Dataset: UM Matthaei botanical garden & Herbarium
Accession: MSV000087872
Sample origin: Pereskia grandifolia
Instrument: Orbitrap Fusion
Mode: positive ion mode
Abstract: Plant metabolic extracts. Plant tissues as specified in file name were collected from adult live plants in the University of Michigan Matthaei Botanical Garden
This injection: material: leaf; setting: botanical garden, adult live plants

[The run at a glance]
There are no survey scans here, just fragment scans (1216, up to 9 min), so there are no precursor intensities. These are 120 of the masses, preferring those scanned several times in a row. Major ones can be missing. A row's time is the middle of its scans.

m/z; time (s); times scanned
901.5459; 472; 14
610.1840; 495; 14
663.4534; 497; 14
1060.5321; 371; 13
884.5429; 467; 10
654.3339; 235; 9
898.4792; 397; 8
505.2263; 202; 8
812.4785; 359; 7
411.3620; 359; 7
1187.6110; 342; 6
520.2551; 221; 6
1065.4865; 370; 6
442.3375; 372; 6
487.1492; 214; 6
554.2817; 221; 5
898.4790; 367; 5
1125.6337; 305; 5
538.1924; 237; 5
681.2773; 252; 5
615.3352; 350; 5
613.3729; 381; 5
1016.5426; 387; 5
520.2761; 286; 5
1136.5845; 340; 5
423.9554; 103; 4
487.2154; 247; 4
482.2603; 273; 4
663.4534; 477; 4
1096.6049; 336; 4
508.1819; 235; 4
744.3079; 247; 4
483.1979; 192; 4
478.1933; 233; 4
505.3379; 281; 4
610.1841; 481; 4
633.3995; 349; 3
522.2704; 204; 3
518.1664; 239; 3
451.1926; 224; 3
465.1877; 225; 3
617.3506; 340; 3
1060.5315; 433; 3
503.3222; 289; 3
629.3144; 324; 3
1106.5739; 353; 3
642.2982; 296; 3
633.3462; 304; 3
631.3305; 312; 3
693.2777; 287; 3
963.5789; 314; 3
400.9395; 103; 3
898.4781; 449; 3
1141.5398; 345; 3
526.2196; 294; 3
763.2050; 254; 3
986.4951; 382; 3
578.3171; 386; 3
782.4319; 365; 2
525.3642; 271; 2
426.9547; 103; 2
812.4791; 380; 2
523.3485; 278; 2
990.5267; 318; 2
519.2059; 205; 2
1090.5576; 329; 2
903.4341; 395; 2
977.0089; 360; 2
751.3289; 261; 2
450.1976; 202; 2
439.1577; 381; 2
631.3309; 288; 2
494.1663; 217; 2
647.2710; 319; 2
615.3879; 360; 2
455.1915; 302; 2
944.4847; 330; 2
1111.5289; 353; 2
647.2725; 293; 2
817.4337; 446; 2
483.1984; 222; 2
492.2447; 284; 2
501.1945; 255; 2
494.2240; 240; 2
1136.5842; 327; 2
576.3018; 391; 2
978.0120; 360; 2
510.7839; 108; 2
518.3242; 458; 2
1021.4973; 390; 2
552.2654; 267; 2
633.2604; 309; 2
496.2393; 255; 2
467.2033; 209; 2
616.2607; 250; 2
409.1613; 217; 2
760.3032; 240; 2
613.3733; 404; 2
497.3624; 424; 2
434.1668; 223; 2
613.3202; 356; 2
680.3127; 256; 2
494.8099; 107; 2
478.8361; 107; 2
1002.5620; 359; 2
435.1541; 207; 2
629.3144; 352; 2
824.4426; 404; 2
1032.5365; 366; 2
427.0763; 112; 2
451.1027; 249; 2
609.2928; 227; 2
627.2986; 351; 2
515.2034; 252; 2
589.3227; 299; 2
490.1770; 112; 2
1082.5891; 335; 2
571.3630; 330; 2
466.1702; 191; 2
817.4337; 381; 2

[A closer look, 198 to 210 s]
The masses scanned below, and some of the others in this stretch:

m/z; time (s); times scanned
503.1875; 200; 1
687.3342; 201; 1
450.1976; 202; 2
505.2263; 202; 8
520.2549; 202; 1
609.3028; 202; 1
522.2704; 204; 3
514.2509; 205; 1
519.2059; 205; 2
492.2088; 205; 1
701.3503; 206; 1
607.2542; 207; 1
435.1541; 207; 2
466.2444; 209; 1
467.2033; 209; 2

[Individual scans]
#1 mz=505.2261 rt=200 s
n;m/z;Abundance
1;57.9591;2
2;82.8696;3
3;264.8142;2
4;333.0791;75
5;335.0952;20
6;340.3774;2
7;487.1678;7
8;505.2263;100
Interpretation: Likely formula C21H38O12 ([M+Na]+, ion C21H38NaO12+). A better scan would help confirm this.
Peak assignments: 333.0791 C11H18NaO10+ loss of C10H20O2; 335.0952 C11H20NaO10+ loss of C10H18O2; 505.2263 C21H38NaO12+ precursor

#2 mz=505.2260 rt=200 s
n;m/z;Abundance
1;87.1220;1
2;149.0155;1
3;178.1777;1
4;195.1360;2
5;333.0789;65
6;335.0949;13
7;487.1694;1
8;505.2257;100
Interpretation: Likely formula C21H38O12 ([M+Na]+, ion C21H38NaO12+).
Peak assignments: 333.0789 C11H18NaO10+ loss of C10H20O2; 335.0949 C11H20NaO10+ loss of C10H18O2; 505.2257 C21H38NaO12+ precursor

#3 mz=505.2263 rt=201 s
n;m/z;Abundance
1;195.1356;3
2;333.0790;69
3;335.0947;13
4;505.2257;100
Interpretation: Likely formula C21H38O12 ([M+Na]+, ion C21H38NaO12+).
Peak assignments: 333.0790 C11H18NaO10+ loss of C10H20O2; 335.0947 C11H20NaO10+ loss of C10H18O2; 505.2257 C21H38NaO12+ precursor

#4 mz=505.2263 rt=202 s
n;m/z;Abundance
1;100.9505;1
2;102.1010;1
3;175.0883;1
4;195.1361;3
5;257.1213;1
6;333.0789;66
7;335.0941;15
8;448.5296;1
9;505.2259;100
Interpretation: Likely formula C21H38O12 ([M+Na]+, ion C21H38NaO12+).
Peak assignments: 195.1361 C10H20NaO2+; 333.0789 C11H18NaO10+ loss of C10H20O2; 335.0941 C11H20NaO10+ loss of C10H18O2; 505.2259 C21H38NaO12+ precursor

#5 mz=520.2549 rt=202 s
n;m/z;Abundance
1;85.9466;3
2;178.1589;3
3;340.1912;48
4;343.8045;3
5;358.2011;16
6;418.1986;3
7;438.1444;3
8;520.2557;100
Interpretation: Best ion formula, uncertain: C27H38NO9+. A better scan would help confirm this.
Peak assignments: 178.1589 C12H20N+; 340.1912 C21H26NO3+ loss of C6H12O6; 358.2011 C21H28NO4+ loss of C6H10O5; 520.2557 C27H38NO9+ precursor

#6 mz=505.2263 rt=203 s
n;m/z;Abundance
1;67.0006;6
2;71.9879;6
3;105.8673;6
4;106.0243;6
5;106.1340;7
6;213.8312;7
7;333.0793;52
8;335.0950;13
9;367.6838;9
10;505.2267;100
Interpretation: Likely formula C21H38O12 ([M+Na]+, ion C21H38NaO12+). A better scan would help confirm this.
Peak assignments: 333.0793 C11H18NaO10+ loss of C10H20O2; 335.0950 C11H20NaO10+ loss of C10H18O2; 505.2267 C21H38NaO12+ precursor

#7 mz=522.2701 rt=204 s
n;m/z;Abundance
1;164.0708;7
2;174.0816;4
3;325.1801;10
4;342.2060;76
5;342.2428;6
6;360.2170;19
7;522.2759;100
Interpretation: Losses from the precursor: C6H10O5 to 360.2170, C6H12O6 to 342.2060. Ranked ion formulas (unconfirmed): C27H40NO9+, score 0.81. Assuming C27H40NO9+: fragment formulas: 360.2170 C21H30NO4+, 342.2428 C22H32NO2+, 342.2060 C21H28NO3+, 325.1801 C21H25O3+, 164.0708 C9H10NO2+. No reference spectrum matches.

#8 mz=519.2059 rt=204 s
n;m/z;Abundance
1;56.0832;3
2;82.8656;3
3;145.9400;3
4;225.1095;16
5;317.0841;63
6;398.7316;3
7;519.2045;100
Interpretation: Ranked ion formulas (unconfirmed): C21H36NaO13+, score 0.15. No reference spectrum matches.

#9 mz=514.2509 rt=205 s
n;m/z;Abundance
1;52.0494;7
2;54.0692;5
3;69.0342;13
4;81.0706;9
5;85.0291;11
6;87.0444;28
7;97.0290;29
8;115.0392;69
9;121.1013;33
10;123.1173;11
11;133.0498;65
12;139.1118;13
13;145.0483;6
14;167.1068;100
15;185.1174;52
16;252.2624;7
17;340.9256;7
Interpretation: Best ion formula, uncertain: C21H40NO13+. A better scan would help confirm this.
Peak assignments: 69.0342 C4H5O+; 81.0706 C6H9+; 85.0291 C4H5O2+; 87.0444 C4H7O2+; 97.0290 C5H5O2+; 115.0392 C5H7O3+; 121.1013 C9H13+; 123.1173 C9H15+; 133.0498 C5H9O4+; 139.1118 C9H15O+; 167.1068 C10H15O2+; 185.1174 C10H17O3+

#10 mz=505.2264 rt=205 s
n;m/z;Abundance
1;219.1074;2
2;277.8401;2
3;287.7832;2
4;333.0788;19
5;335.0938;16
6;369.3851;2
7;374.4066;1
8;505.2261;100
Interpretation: Likely formula C21H38O12 ([M+Na]+, ion C21H38NaO12+). A better scan would help confirm this.
Peak assignments: 333.0788 C11H18NaO10+ loss of C10H20O2; 505.2261 C21H38NaO12+ precursor

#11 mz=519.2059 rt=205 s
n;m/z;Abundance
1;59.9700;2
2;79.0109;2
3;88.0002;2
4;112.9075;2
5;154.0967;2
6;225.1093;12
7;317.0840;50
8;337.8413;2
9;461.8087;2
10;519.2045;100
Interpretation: Ranked ion formulas (unconfirmed): C22H32N4NaO9+, score 0.09. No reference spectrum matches.

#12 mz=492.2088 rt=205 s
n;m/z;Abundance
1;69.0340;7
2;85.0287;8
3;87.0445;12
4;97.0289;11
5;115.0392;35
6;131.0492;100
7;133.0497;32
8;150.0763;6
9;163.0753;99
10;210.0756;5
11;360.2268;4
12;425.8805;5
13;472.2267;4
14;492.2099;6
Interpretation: Likely formula C21H30O12 ([M+NH4]+, ion C21H34NO12+).
Chance of each structure for C21H30O12 [M+NH4]+: COc1cc(C=CCO)ccc1OC1OC(CO)C(O)C(OC2OCC(O)(CO)C2O)C1O 6%; COc1cc(C=CCOC2OC(COC3OCC(O)(CO)C3O)C(O)C(O)C2O)ccc1O 4%; COc1cc(C=CCO)ccc1OC1OC(COC2OCC(O)(CO)C2O)C(O)C(O)C1O 4%; other 86%
Peak assignments: 69.0340 C4H5O+; 85.0287 C4H5O2+; 87.0445 C4H7O2+; 97.0289 C5H5O2+; 115.0392 C5H7O3+; 131.0492 C9H7O+; 133.0497 C5H9O4+; 150.0763 C5H12NO4+; 163.0753 C10H11O2+; 210.0756 C10H12NO4+; 492.2099 C21H34NO12+ precursor

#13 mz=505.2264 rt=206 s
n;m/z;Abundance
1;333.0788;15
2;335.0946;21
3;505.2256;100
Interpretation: Likely formula C21H38O12 ([M+Na]+, ion C21H38NaO12+).
Peak assignments: 333.0788 C11H18NaO10+ loss of C10H20O2; 335.0946 C11H20NaO10+ loss of C10H18O2; 505.2256 C21H38NaO12+ precursor

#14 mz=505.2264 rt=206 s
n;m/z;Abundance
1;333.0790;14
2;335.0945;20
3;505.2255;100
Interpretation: Likely formula C21H38O12 ([M+Na]+, ion C21H38NaO12+).
Peak assignments: 333.0790 C11H18NaO10+ loss of C10H20O2; 335.0945 C11H20NaO10+ loss of C10H18O2; 505.2255 C21H38NaO12+ precursor

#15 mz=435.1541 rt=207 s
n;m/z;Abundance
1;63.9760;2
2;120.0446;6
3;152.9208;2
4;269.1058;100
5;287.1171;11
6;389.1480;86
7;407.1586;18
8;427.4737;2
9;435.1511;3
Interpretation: Reads as metal adduct ion.

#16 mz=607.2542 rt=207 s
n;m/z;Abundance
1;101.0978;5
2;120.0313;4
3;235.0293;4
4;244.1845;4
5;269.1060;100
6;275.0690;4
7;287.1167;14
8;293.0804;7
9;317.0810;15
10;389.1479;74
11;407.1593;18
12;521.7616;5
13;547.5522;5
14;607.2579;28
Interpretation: Formula: undetermined. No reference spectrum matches.

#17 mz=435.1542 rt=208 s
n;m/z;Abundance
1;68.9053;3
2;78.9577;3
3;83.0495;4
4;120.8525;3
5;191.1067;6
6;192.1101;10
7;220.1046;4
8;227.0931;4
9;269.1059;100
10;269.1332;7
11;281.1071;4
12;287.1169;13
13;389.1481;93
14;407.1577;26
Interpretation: Reads as metal adduct ion.

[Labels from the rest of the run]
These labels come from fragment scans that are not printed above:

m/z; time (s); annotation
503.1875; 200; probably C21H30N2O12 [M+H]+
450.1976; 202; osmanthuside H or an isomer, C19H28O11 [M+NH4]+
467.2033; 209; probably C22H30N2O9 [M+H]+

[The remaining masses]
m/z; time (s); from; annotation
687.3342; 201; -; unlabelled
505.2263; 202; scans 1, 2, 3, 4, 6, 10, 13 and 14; probably C21H38O12 [M+Na]+
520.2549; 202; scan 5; tentatively C27H38NO9+
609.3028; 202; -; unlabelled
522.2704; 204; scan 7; unlabelled
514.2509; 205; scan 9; tentatively C21H40NO13+
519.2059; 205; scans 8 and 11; unlabelled
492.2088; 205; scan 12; probably C21H30O12 [M+NH4]+
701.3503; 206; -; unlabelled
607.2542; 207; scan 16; unlabelled
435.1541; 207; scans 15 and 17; probably a metal adduct ion
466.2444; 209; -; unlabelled